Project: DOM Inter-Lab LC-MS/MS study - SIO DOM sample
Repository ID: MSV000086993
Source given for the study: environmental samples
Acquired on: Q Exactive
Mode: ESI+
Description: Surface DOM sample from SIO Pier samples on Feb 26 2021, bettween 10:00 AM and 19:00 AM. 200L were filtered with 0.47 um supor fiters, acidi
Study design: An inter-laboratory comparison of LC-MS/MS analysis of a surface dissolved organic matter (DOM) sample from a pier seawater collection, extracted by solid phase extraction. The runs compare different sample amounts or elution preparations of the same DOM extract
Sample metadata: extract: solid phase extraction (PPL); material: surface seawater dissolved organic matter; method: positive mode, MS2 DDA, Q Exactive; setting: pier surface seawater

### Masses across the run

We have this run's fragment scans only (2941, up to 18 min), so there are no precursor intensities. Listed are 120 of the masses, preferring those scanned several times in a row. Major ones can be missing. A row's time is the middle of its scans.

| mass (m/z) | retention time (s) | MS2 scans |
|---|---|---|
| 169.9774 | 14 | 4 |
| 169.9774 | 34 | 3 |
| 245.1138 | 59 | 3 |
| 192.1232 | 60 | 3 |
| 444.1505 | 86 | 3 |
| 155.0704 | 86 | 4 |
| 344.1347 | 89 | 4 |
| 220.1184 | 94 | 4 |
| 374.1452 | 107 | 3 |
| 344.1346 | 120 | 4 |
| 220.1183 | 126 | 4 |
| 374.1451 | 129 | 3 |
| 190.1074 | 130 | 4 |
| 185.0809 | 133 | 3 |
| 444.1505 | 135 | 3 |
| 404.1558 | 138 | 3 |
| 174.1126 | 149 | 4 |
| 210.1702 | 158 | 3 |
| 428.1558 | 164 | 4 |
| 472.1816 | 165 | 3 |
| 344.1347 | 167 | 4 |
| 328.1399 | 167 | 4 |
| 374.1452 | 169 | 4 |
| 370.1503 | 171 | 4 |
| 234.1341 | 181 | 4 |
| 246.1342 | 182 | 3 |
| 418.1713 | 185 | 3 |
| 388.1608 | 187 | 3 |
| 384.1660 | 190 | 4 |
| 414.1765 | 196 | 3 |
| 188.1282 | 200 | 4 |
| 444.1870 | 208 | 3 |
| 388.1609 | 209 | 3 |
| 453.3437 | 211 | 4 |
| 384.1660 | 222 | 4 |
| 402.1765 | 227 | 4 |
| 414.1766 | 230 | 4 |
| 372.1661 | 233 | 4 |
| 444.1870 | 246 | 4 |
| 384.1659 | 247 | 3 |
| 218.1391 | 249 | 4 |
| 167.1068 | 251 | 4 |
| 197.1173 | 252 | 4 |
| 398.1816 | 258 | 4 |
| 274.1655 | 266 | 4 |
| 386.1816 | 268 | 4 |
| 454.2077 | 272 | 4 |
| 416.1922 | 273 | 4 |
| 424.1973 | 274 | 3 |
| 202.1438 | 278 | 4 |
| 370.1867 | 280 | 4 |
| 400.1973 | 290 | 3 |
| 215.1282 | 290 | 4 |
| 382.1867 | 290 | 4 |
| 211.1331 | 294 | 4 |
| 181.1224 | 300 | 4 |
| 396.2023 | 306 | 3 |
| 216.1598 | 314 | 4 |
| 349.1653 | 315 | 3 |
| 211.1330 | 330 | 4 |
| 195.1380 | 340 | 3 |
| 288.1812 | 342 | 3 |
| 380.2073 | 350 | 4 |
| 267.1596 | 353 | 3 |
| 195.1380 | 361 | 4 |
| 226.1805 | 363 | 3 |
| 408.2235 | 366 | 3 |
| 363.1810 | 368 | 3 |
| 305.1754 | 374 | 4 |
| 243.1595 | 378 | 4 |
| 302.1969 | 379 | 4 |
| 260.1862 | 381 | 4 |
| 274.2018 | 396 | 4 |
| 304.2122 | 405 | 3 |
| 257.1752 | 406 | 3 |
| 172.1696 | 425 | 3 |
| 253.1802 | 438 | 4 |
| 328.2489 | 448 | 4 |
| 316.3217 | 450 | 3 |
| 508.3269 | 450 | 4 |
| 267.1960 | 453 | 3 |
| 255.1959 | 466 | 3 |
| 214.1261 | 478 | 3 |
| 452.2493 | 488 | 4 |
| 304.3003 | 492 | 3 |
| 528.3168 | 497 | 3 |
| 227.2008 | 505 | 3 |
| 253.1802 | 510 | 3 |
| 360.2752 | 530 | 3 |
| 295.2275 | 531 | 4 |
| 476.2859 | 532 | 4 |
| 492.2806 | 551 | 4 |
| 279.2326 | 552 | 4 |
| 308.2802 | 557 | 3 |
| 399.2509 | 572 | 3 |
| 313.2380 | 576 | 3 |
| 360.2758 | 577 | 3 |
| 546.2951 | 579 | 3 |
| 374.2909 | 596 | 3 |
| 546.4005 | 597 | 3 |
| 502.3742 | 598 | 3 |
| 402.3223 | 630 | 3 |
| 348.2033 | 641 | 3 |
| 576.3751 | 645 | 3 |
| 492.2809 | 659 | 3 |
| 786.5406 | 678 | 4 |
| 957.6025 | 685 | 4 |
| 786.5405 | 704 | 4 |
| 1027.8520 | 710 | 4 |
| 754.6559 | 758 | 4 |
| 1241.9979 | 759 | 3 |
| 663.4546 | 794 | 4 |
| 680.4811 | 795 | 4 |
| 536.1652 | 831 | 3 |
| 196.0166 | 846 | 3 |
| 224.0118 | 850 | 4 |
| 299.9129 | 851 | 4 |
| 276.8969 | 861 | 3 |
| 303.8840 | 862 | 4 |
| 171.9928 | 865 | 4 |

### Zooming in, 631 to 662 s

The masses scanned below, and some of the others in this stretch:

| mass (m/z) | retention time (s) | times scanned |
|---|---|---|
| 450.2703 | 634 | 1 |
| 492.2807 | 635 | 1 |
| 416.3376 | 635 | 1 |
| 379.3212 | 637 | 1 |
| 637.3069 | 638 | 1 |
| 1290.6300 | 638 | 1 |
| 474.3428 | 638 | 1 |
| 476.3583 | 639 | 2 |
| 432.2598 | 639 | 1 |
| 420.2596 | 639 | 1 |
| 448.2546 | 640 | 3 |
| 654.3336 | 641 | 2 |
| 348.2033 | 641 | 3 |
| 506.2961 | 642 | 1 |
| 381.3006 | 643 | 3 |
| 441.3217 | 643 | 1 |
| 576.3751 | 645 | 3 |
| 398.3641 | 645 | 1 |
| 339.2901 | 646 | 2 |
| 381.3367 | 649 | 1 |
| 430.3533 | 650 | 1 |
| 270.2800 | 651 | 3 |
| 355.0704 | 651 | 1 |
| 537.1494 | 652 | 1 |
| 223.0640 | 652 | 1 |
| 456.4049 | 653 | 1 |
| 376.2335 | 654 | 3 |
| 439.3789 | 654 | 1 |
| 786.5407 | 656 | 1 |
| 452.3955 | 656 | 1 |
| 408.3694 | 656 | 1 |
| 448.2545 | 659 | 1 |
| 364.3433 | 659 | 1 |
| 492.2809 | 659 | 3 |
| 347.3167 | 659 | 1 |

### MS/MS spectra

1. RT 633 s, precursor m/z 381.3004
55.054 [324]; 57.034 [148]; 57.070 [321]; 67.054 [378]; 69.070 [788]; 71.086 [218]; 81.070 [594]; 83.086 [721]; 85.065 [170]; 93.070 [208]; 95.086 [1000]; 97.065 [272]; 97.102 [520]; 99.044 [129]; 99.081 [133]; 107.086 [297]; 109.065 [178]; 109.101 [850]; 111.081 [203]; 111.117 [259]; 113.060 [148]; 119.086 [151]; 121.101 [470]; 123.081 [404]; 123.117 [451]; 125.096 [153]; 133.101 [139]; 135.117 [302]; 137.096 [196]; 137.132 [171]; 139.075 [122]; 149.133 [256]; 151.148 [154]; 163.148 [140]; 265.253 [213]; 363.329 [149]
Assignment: Composition C23H41O4+; not identified further. Likely class: Glycerolipids. Possibly formed in the source.
Annotated peaks: 55.054 C4H7+; 57.034 C3H5O+; 57.070 C4H9+; 67.054 C5H7+; 69.070 C5H9+; 71.086 C5H11+; 81.070 C6H9+; 83.086 C6H11+; 85.065 C5H9O+; 93.070 C7H9+; 95.086 C7H11+; 97.065 C6H9O+; 97.102 C7H13+; 99.044 C5H7O2+; 99.081 C6H11O+; 107.086 C8H11+; 109.065 C7H9O+; 109.101 C8H13+; 111.081 C7H11O+; 111.117 C8H15+; 113.060 C6H9O2+; 119.086 C9H11+; 123.117 C9H15+; 125.096 C8H13O+; 133.101 C10H13+; 135.117 C10H15+; 137.096 C9H13O+; 137.132 C10H17+; 139.075 C8H11O2+; 149.133 C11H17+; 151.148 C11H19+; 163.148 C12H19+; 265.253 C18H33O+ loss of C5H8O3

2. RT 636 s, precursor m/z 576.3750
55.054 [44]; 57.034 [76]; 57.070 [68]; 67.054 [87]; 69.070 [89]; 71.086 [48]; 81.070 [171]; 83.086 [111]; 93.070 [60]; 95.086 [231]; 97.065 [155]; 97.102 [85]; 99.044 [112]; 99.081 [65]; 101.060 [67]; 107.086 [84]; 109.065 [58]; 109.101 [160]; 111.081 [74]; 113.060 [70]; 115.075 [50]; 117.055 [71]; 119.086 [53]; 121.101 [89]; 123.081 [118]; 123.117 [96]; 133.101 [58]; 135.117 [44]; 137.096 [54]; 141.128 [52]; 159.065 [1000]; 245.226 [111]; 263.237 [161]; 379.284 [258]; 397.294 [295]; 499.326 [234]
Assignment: Likely formula C29H50O10 ([M+NH4]+, ion C29H54NO10+).
Ranked candidates for C29H50O10 [M+NH4]+: 2,3-diacetyloxypropyl 9,10-diacetyloxyoctadecanoate, CCCCCCCCC(OC(C)=O)C(CCCCCCCC(=O)OCC(COC(C)=O)OC(C)=O)OC(C)=O 0.11; 1,3-diacetyloxypropan-2-yl 9,10-diacetyloxyoctadecanoate, CCCCCCCCC(OC(C)=O)C(CCCCCCCC(=O)OC(COC(C)=O)COC(C)=O)OC(C)=O 0.03; not listed 0.86
Annotated peaks: 55.054 C4H7+; 57.034 C3H5O+; 57.070 C4H9+; 67.054 C5H7+; 69.070 C5H9+; 71.086 C5H11+; 81.070 C6H9+; 83.086 C6H11+; 93.070 C7H9+; 95.086 C7H11+; 97.065 C6H9O+; 97.102 C7H13+; 99.044 C5H7O2+; 99.081 C6H11O+; 101.060 C5H9O2+; 107.086 C8H11+; 109.065 C7H9O+; 109.101 C8H13+; 111.081 C7H11O+; 113.060 C6H9O2+; 115.075 C6H11O2+; 117.055 C5H9O3+; 119.086 C9H11+; 123.117 C9H15+; 133.101 C10H13+; 135.117 C10H15+; 137.096 C9H13O+; 141.128 C9H17O+; 159.065 C7H11O4+; 245.226 C18H29+; 263.237 C18H31O+; 379.284 C23H39O4+ loss of C6H15NO6; 397.294 C23H41O5+ loss of C6H13NO5; 499.326 C27H47O8+ loss of C2H7NO2

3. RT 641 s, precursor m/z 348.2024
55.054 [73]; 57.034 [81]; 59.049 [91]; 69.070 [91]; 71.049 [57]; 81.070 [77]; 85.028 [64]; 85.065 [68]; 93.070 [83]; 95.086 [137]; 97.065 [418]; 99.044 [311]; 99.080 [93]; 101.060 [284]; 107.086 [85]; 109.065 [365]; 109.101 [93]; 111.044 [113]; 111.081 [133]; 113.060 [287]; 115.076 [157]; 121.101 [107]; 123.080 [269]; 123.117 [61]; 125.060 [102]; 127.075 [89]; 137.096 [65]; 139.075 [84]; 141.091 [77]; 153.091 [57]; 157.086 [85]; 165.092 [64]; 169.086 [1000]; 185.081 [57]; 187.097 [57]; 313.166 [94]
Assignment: Likely formula C16H26O7 ([M+NH4]+, ion C16H30NO7+).
Annotated peaks: 55.054 C4H7+; 57.034 C3H5O+; 59.049 C3H7O+; 69.070 C5H9+; 71.049 C4H7O+; 81.070 C6H9+; 85.028 C4H5O2+; 85.065 C5H9O+; 93.070 C7H9+; 95.086 C7H11+; 97.065 C6H9O+; 99.044 C5H7O2+; 99.080 C6H11O+; 101.060 C5H9O2+; 107.086 C8H11+; 109.065 C7H9O+; 109.101 C8H13+; 111.044 C6H7O2+; 111.081 C7H11O+; 113.060 C6H9O2+; 115.076 C6H11O2+; 123.117 C9H15+; 125.060 C7H9O2+; 127.075 C7H11O2+; 137.096 C9H13O+; 139.075 C8H11O2+; 141.091 C8H13O2+; 153.091 C9H13O2+ loss of C7H17NO5; 157.086 C8H13O3+ loss of C8H17NO4; 165.092 C10H13O2+; 169.086 C9H13O3+ loss of C7H17NO4; 185.081 C9H13O4+ loss of C7H17NO3; 187.097 C9H15O4+ loss of C7H15NO3; 313.166 C16H25O6+ loss of H2O + NH3

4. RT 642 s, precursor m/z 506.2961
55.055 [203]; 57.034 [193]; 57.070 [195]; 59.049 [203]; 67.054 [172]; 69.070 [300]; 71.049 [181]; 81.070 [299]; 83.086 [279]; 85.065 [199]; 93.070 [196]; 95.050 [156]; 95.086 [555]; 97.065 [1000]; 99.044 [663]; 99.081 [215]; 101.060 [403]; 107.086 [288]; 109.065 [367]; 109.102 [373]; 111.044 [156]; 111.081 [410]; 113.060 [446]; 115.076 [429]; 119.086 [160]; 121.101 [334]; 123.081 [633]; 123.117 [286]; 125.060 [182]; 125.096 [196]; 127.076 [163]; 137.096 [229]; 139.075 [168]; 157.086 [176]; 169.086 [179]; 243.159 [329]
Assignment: Ranked ion formulas (unconfirmed): C24H44NO10+, score 0.81; C28H44NO5S+, score 0.11. If right, neutral C24H40O10, [M+NH4]+. If C24H44NO10+: assigned product ions: 243.159 C13H23O4+, 169.086 C9H13O3+, 157.086 C8H13O3+, 139.075 C8H11O2+, 137.096 C9H13O+, 127.076 C7H11O2+, 125.096 C8H13O+, 125.060 C7H9O2+, 123.117 C9H15+, 119.086 C9H11+, 115.076 C6H11O2+, 113.060 C6H9O2+, 111.081 C7H11O+, 111.044 C6H7O2+, 109.102 C8H13+, 109.065 C7H9O+, 107.086 C8H11+, 101.060 C5H9O2+, 99.081 C6H11O+, 99.044 C5H7O2+, 97.065 C6H9O+, 95.086 C7H11+, 95.050 C6H7O+, 93.070 C7H9+, 85.065 C5H9O+, 83.086 C6H11+, 81.070 C6H9+, 71.049 C4H7O+, 69.070 C5H9+, 67.054 C5H7+, 59.049 C3H7O+, 57.070 C4H9+, 57.034 C3H5O+, 55.055 C4H7+. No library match.

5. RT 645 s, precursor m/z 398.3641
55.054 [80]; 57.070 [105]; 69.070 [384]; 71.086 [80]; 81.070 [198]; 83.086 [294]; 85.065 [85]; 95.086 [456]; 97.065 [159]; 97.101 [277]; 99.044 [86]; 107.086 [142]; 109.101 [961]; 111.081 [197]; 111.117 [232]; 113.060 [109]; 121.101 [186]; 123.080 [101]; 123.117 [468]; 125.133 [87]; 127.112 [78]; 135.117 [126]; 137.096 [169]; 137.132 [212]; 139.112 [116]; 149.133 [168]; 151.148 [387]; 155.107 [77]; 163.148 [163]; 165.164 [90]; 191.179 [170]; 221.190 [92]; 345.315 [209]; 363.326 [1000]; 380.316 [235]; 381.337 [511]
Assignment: Likely formula C24H44O3 ([M+NH4]+, ion C24H48NO3+).
Annotated peaks: 55.054 C4H7+; 57.070 C4H9+; 69.070 C5H9+; 71.086 C5H11+; 81.070 C6H9+; 83.086 C6H11+; 85.065 C5H9O+; 95.086 C7H11+; 97.065 C6H9O+; 97.101 C7H13+; 99.044 C5H7O2+; 107.086 C8H11+; 109.101 C8H13+; 111.081 C7H11O+; 111.117 C8H15+; 113.060 C6H9O2+; 123.117 C9H15+; 125.133 C9H17+; 127.112 C8H15O+; 135.117 C10H15+; 137.096 C9H13O+; 137.132 C10H17+; 139.112 C9H15O+; 149.133 C11H17+; 151.148 C11H19+; 155.107 C9H15O2+; 163.148 C12H19+; 165.164 C12H21+; 191.179 C14H23+; 345.315 C24H41O+ loss of 2 H2O + NH3; 363.326 C24H43O2+ loss of H2O + NH3; 381.337 C24H45O3+ loss of NH3

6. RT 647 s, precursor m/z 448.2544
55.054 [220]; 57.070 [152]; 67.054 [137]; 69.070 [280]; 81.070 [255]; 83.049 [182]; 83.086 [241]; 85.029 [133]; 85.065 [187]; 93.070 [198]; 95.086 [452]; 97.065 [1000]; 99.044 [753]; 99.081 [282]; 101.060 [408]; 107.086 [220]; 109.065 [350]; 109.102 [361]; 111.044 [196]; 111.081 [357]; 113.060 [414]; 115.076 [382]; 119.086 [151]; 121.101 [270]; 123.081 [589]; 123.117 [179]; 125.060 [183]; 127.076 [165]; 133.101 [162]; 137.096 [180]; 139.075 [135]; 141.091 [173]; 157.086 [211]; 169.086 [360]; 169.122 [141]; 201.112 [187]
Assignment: Ranked ion formulas (unconfirmed): C21H38NO9+, score 0.87. If right, neutral C21H34O9, [M+NH4]+. If C21H38NO9+: fragments: 201.112 C10H17O4+, 169.122 C10H17O2+, 169.086 C9H13O3+, 157.086 C8H13O3+, 141.091 C8H13O2+, 139.075 C8H11O2+, 137.096 C9H13O+, 133.101 C10H13+, 127.076 C7H11O2+, 125.060 C7H9O2+, 123.117 C9H15+, 119.086 C9H11+, 115.076 C6H11O2+, 113.060 C6H9O2+, 111.081 C7H11O+, 111.044 C6H7O2+, 109.102 C8H13+, 109.065 C7H9O+, 107.086 C8H11+, 101.060 C5H9O2+, 99.081 C6H11O+, 99.044 C5H7O2+, 97.065 C6H9O+, 95.086 C7H11+, 93.070 C7H9+, 85.065 C5H9O+, 85.029 C4H5O2+, 83.086 C6H11+, 83.049 C5H7O+, 81.070 C6H9+, 69.070 C5H9+, 67.054 C5H7+, 57.070 C4H9+, 55.054 C4H7+. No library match.

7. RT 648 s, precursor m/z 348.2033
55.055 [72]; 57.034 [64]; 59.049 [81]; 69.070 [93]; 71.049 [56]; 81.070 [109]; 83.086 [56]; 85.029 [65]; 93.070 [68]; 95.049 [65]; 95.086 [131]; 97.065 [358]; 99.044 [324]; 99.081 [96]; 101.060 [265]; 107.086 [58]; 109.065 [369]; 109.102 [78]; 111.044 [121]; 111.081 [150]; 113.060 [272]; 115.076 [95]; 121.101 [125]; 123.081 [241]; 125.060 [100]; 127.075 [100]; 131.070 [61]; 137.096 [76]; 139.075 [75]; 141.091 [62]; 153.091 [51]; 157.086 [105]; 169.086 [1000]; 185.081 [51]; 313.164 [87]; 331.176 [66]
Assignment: Likely formula C16H26O7 ([M+NH4]+, ion C16H30NO7+).
Annotated peaks: 55.055 C4H7+; 57.034 C3H5O+; 59.049 C3H7O+; 69.070 C5H9+; 71.049 C4H7O+; 81.070 C6H9+; 83.086 C6H11+; 85.029 C4H5O2+; 93.070 C7H9+; 95.049 C6H7O+; 95.086 C7H11+; 97.065 C6H9O+; 99.044 C5H7O2+; 99.081 C6H11O+; 101.060 C5H9O2+; 107.086 C8H11+; 109.065 C7H9O+; 109.102 C8H13+; 111.044 C6H7O2+; 111.081 C7H11O+; 113.060 C6H9O2+; 115.076 C6H11O2+; 125.060 C7H9O2+; 127.075 C7H11O2+; 131.070 C6H11O3+; 137.096 C9H13O+; 139.075 C8H11O2+; 141.091 C8H13O2+; 153.091 C9H13O2+ loss of C7H17NO5; 157.086 C8H13O3+ loss of C8H17NO4; 169.086 C9H13O3+ loss of C7H17NO4; 185.081 C9H13O4+ loss of C7H17NO3; 313.164 C16H25O6+ loss of H2O + NH3; 331.176 C16H27O7+ loss of NH3

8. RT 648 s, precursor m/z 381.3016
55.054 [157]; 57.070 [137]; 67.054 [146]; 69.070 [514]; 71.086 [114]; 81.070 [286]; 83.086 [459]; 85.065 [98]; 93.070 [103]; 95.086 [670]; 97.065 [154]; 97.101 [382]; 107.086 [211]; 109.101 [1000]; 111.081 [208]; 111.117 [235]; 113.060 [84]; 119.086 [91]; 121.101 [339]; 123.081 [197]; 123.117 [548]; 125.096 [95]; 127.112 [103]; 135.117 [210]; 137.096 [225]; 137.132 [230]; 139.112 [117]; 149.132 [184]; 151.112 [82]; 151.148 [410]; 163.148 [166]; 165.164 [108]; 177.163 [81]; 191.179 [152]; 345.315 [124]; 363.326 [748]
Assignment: Composition C23H41O4+; not identified further.
Annotated peaks: 55.054 C4H7+; 57.070 C4H9+; 67.054 C5H7+; 69.070 C5H9+; 71.086 C5H11+; 81.070 C6H9+; 83.086 C6H11+; 85.065 C5H9O+; 93.070 C7H9+; 95.086 C7H11+; 97.065 C6H9O+; 97.101 C7H13+; 107.086 C8H11+; 109.101 C8H13+; 111.081 C7H11O+; 111.117 C8H15+; 113.060 C6H9O2+; 119.086 C9H11+; 123.117 C9H15+; 125.096 C8H13O+; 127.112 C8H15O+; 135.117 C10H15+; 137.096 C9H13O+; 137.132 C10H17+; 139.112 C9H15O+; 149.132 C11H17+; 151.112 C10H15O+; 151.148 C11H19+; 163.148 C12H19+; 165.164 C12H21+; 177.163 C13H21+; 191.179 C14H23+ loss of C9H18O4

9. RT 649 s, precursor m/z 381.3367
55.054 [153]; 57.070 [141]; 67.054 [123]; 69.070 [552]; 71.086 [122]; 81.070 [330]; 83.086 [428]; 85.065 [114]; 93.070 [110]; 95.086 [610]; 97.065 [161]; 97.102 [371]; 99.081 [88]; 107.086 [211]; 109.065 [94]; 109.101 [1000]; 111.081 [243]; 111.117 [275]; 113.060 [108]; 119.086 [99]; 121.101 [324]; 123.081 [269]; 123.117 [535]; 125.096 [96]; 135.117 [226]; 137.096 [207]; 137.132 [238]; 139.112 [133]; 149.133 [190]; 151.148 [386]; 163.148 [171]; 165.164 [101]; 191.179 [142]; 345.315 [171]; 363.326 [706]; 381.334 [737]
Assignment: Elutes with scan 5, and the two masses fit one molecule, C24H44O3, as [M+NH4]+ there and [M+H]+ here. So this ion is probably C24H45O3+.
Annotated peaks: 55.054 C4H7+; 57.070 C4H9+; 67.054 C5H7+; 69.070 C5H9+; 71.086 C5H11+; 81.070 C6H9+; 83.086 C6H11+; 85.065 C5H9O+; 93.070 C7H9+; 95.086 C7H11+; 97.065 C6H9O+; 97.102 C7H13+; 99.081 C6H11O+; 107.086 C8H11+; 109.065 C7H9O+; 109.101 C8H13+; 111.081 C7H11O+; 111.117 C8H15+; 113.060 C6H9O2+; 123.117 C9H15+; 125.096 C8H13O+; 135.117 C10H15+; 137.096 C9H13O+; 137.132 C10H17+; 139.112 C9H15O+; 149.133 C11H17+; 151.148 C11H19+; 163.148 C12H19+; 165.164 C12H21+; 191.179 C14H23+ loss of C10H22O3; 345.315 C24H41O+ loss of 2 H2O; 363.326 C24H43O2+ loss of H2O; 381.334 C24H45O3+ (precursor)

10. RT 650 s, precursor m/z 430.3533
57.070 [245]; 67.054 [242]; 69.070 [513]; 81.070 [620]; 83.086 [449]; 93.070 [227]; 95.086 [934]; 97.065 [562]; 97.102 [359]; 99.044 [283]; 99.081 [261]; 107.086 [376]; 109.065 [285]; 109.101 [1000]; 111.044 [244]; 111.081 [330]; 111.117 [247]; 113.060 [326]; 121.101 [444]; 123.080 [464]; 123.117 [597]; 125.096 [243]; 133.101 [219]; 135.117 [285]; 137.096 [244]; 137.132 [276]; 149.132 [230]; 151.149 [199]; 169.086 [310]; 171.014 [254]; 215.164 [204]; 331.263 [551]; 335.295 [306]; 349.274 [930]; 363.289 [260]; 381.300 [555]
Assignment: Likely formula C24H44O5 ([M+NH4]+, ion C24H48NO5+).
Annotated peaks: 57.070 C4H9+; 67.054 C5H7+; 69.070 C5H9+; 81.070 C6H9+; 83.086 C6H11+; 93.070 C7H9+; 95.086 C7H11+; 97.065 C6H9O+; 97.102 C7H13+; 99.044 C5H7O2+; 99.081 C6H11O+; 107.086 C8H11+; 109.065 C7H9O+; 109.101 C8H13+; 111.044 C6H7O2+; 111.081 C7H11O+; 111.117 C8H15+; 113.060 C6H9O2+; 123.117 C9H15+; 125.096 C8H13O+; 133.101 C10H13+; 135.117 C10H15+; 137.096 C9H13O+; 137.132 C10H17+; 149.132 C11H17+; 151.149 C11H19+; 169.086 C9H13O3+; 215.164 C12H23O3+; 331.263 C22H35O2+; 335.295 C22H39O2+; 349.274 C22H37O3+; 363.289 C23H39O3+; 381.300 C23H41O4+

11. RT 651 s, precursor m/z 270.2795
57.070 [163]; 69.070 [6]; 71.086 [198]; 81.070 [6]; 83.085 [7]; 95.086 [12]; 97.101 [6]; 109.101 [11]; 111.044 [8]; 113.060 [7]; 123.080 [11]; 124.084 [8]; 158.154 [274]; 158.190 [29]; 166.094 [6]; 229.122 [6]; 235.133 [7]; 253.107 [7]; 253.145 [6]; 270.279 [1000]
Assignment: Likely formula C17H35NO ([M+H]+, ion C17H36NO+).
Ranked candidates for C17H35NO [M+H]+: N,N-bis(2-ethylhexyl)formamide, CCCCC(CC)CN(C=O)CC(CC)CCCC 0.28; N,N-dioctylformamide, CCCCCCCCN(C=O)CCCCCCCC 0.06; N-octylnonanamide, CCCCCCCCNC(=O)CCCCCCCC 0.04; not listed 0.62
Annotated peaks: 57.070 C4H9+; 71.086 C5H11+ loss of C12H25NO; 95.086 C7H11+; 109.101 C8H13+; 158.154 C9H20NO+ loss of C8H16; 158.190 C10H24N+ loss of C7H12O; 270.279 C17H36NO+ (precursor)

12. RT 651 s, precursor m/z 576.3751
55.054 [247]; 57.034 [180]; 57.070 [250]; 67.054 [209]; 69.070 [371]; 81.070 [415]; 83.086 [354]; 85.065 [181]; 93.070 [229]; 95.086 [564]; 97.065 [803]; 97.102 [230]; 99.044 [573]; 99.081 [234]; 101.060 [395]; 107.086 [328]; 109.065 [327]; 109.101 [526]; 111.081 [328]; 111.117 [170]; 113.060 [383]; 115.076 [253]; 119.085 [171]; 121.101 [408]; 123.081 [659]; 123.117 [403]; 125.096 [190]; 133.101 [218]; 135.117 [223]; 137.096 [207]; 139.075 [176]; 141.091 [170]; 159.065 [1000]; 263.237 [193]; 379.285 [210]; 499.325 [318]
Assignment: Likely formula C29H50O10 ([M+NH4]+, ion C29H54NO10+).
Annotated peaks: 55.054 C4H7+; 57.034 C3H5O+; 57.070 C4H9+; 67.054 C5H7+; 69.070 C5H9+; 81.070 C6H9+; 83.086 C6H11+; 85.065 C5H9O+; 93.070 C7H9+; 95.086 C7H11+; 97.065 C6H9O+; 97.102 C7H13+; 99.044 C5H7O2+; 99.081 C6H11O+; 101.060 C5H9O2+; 107.086 C8H11+; 109.065 C7H9O+; 109.101 C8H13+; 111.081 C7H11O+; 111.117 C8H15+; 113.060 C6H9O2+; 115.076 C6H11O2+; 119.085 C9H11+; 123.117 C9H15+; 125.096 C8H13O+; 133.101 C10H13+; 135.117 C10H15+; 137.096 C9H13O+; 139.075 C8H11O2+; 141.091 C8H13O2+; 159.065 C7H11O4+; 263.237 C18H31O+; 379.285 C23H39O4+ loss of C6H15NO6; 499.325 C27H47O8+ loss of C2H7NO2

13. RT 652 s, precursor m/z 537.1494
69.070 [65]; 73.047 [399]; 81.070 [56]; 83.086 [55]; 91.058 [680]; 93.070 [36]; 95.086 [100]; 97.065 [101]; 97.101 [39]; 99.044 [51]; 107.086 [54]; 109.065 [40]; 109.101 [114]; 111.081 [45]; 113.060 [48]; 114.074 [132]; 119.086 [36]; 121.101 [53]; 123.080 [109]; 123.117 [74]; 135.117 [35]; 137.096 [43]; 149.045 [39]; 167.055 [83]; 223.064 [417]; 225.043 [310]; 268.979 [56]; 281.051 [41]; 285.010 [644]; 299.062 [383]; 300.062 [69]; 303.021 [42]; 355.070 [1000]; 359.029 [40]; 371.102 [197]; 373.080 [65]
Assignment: Likely siloxane background ion.

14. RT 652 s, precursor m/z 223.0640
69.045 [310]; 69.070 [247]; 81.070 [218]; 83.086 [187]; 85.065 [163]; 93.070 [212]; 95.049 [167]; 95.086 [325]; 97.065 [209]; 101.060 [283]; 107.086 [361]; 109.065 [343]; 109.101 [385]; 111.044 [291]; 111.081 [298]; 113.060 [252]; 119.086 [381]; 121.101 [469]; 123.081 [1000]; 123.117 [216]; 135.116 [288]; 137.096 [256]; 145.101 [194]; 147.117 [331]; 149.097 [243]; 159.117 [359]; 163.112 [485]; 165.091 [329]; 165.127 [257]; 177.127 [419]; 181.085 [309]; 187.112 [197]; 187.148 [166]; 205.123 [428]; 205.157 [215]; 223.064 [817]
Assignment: Small ions: 119.086 C9H11+, 113.060 C6H9O2+, 111.081 C7H11O+, 109.065 C7H9O+, 107.086 C8H11+, 101.060 C5H9O2+, 97.065 C6H9O+, 95.086 C7H11+, 95.049 C6H7O+, 93.070 C7H9+, 85.065 C5H9O+, 83.086 C6H11+, 81.070 C6H9+, 69.070 C5H9+, 69.045 C3H5N2+. No formula scored well. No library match.

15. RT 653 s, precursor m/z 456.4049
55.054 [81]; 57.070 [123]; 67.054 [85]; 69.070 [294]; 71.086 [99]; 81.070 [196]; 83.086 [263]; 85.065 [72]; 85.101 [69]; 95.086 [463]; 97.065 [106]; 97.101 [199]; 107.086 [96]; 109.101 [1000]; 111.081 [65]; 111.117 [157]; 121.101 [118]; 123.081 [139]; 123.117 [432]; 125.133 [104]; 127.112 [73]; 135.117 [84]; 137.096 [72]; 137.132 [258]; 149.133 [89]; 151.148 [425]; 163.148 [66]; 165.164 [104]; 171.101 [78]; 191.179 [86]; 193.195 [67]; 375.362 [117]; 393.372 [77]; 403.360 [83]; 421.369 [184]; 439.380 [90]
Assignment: Composition C27H54NO4+; not identified further.
Annotated peaks: 55.054 C4H7+; 57.070 C4H9+; 67.054 C5H7+; 69.070 C5H9+; 71.086 C5H11+; 81.070 C6H9+; 83.086 C6H11+; 85.065 C5H9O+; 85.101 C6H13+; 95.086 C7H11+; 97.065 C6H9O+; 97.101 C7H13+; 107.086 C8H11+; 109.101 C8H13+; 111.081 C7H11O+; 111.117 C8H15+; 123.117 C9H15+; 125.133 C9H17+; 127.112 C8H15O+; 135.117 C10H15+; 137.096 C9H13O+; 137.132 C10H17+; 149.133 C11H17+; 151.148 C11H19+; 163.148 C12H19+; 165.164 C12H21+; 171.101 C9H15O3+; 191.179 C14H23+; 193.195 C14H25+; 375.362 C26H47O+; 393.372 C26H49O2+ loss of CH5NO2; 421.369 C27H49O3+ loss of H2O + NH3; 439.380 C27H51O4+ loss of NH3

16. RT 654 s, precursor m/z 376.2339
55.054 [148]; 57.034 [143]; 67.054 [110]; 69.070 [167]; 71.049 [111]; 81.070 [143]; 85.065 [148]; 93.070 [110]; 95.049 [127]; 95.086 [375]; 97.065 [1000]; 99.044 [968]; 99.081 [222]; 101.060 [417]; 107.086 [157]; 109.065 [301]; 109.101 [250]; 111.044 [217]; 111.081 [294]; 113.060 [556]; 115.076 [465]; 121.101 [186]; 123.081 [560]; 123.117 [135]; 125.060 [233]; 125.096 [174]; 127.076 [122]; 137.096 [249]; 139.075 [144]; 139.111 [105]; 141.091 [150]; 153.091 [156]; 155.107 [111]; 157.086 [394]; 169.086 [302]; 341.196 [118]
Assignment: Likely formula C18H30O7 ([M+NH4]+, ion C18H34NO7+).
Annotated peaks: 55.054 C4H7+; 57.034 C3H5O+; 67.054 C5H7+; 69.070 C5H9+; 71.049 C4H7O+; 81.070 C6H9+; 85.065 C5H9O+; 93.070 C7H9+; 95.049 C6H7O+; 95.086 C7H11+; 97.065 C6H9O+; 99.044 C5H7O2+; 99.081 C6H11O+; 101.060 C5H9O2+; 107.086 C8H11+; 109.065 C7H9O+; 109.101 C8H13+; 111.044 C6H7O2+; 111.081 C7H11O+; 113.060 C6H9O2+; 115.076 C6H11O2+; 123.117 C9H15+; 125.060 C7H9O2+; 125.096 C8H13O+; 127.076 C7H11O2+; 137.096 C9H13O+; 139.075 C8H11O2+; 139.111 C9H15O+; 141.091 C8H13O2+; 153.091 C9H13O2+; 155.107 C9H15O2+; 157.086 C8H13O3+; 169.086 C9H13O3+; 341.196 C18H29O6+ loss of H2O + NH3

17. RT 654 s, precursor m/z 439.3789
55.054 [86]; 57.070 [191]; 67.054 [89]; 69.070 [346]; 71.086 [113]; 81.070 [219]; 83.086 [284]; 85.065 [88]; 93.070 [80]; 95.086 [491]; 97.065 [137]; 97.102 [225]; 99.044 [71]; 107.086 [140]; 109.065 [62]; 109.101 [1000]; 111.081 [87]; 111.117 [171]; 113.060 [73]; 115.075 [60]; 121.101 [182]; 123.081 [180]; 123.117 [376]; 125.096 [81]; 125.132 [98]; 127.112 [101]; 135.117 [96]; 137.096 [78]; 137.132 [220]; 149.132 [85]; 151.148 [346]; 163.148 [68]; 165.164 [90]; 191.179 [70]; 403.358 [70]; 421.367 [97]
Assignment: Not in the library, but it fragments like MG 24:1 offset by -2.0157 = -H2. Ion C27H51O4+, neutral C27H50O4. Treat the relationship as a lead only.
Annotated peaks: 55.054 C4H7+; 57.070 C4H9+; 67.054 C5H7+; 69.070 C5H9+; 71.086 C5H11+; 81.070 C6H9+; 83.086 C6H11+; 85.065 C5H9O+; 93.070 C7H9+; 95.086 C7H11+; 97.065 C6H9O+; 97.102 C7H13+; 107.086 C8H11+; 109.065 C7H9O+; 109.101 C8H13+; 111.081 C7H11O+; 111.117 C8H15+; 123.117 C9H15+; 125.096 C8H13O+; 135.117 C10H15+; 137.096 C9H13O+; 137.132 C10H17+; 149.132 C11H17+; 151.148 C11H19+; 163.148 C12H19+; 191.179 C14H23+

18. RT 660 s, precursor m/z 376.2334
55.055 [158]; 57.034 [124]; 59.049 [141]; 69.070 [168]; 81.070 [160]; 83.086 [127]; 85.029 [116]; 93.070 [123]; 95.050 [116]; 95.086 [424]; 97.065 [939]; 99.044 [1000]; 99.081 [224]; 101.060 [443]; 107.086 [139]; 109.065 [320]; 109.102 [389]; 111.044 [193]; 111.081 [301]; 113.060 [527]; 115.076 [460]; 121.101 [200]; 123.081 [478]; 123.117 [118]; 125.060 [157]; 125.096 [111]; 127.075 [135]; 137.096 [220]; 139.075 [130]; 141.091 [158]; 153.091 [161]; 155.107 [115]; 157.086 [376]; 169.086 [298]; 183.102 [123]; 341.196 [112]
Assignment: Ion formula probably C18H34NO7+.
Annotated peaks: 55.055 C4H7+; 57.034 C3H5O+; 59.049 C3H7O+; 69.070 C5H9+; 81.070 C6H9+; 83.086 C6H11+; 85.029 C4H5O2+; 93.070 C7H9+; 95.050 C6H7O+; 95.086 C7H11+; 97.065 C6H9O+; 99.044 C5H7O2+; 99.081 C6H11O+; 101.060 C5H9O2+; 107.086 C8H11+; 109.065 C7H9O+; 109.102 C8H13+; 111.044 C6H7O2+; 111.081 C7H11O+; 113.060 C6H9O2+; 115.076 C6H11O2+; 123.117 C9H15+; 125.060 C7H9O2+; 125.096 C8H13O+; 127.075 C7H11O2+; 137.096 C9H13O+; 139.075 C8H11O2+; 141.091 C8H13O2+; 153.091 C9H13O2+; 155.107 C9H15O2+; 157.086 C8H13O3+; 169.086 C9H13O3+; 183.102 C10H15O3+ loss of C8H19NO4; 341.196 C18H29O6+ loss of H2O + NH3

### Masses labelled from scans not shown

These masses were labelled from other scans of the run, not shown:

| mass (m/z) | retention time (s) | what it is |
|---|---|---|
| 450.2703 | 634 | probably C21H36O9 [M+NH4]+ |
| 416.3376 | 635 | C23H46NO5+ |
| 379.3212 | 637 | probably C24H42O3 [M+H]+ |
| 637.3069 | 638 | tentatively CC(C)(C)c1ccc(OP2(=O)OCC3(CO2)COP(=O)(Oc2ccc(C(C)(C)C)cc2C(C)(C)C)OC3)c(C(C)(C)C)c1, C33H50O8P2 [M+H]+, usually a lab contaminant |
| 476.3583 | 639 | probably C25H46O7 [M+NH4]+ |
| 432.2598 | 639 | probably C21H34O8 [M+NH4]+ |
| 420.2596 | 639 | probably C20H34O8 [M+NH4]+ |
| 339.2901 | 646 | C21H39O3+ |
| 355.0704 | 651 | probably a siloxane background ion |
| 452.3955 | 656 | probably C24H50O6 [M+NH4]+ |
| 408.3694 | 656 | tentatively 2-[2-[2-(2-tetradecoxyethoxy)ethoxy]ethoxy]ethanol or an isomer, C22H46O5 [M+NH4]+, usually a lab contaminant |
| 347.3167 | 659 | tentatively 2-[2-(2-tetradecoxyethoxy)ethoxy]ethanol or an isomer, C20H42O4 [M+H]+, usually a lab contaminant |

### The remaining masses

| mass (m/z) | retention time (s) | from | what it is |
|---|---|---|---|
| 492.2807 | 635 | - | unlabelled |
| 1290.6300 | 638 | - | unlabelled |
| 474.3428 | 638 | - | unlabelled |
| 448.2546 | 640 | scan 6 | unlabelled |
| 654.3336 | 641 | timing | probably [M+NH4]+ of the molecule that gives 637.3069 (C33H50O8P2), usually a lab contaminant |
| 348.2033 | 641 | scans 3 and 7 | probably C16H26O7 [M+NH4]+ |
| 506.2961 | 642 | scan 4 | unlabelled |
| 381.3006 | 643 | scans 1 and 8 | C23H41O4+ |
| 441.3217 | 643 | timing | probably [M+H-H2O]+ of the molecule that gives 476.3583 (C25H46O7) |
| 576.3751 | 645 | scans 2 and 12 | probably C29H50O10 [M+NH4]+ |
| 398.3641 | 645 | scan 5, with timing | probably [M+NH4]+ of the molecule that gives 381.3367 (C24H44O3) |
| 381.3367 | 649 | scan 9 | probably C24H44O3 [M+H]+ |
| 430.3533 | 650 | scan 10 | probably C24H44O5 [M+NH4]+ |
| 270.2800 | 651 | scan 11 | probably C17H35NO [M+H]+ |
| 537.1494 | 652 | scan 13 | probably a siloxane background ion |
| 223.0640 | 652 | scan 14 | unlabelled |
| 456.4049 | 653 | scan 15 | C27H54NO4+ |
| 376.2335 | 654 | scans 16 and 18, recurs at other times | probably C18H30O7 [M+NH4]+ (perhaps background, or a peak's tail) |
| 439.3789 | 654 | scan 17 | C27H51O4+ |
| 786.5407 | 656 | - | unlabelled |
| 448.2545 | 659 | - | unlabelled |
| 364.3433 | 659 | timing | probably [M+NH4]+ of the molecule that gives 347.3167 (tentatively 2-[2-(2-tetradecoxyethoxy)ethoxy]ethanol or an isomer), usually a lab contaminant |
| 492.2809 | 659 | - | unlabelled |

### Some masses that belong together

- At 638 s, 2 masses probably come from one molecule, tentatively CC(C)(C)c1ccc(OP2(=O)OCC3(CO2)COP(=O)(Oc2ccc(C(C)(C)C)cc2C(C)(C)C)OC3)c(C(C)(C)C)c1 (C33H50O8P2), usually a lab contaminant: 637.3069 [M+H]+ and 654.3336 [M+NH4]+.
- At 639 s, 2 masses probably come from one molecule, C25H46O7: 476.3583 [M+NH4]+ and 441.3217 [M+H-H2O]+.
- At 649 s, 2 masses probably come from one molecule, C24H44O3: 381.3367 [M+H]+ and 398.3641 [M+NH4]+.
- At 659 s, 2 masses probably come from one molecule, tentatively 2-[2-(2-tetradecoxyethoxy)ethoxy]ethanol or an isomer (C20H42O4), usually a lab contaminant: 347.3167 [M+H]+ and 364.3433 [M+NH4]+.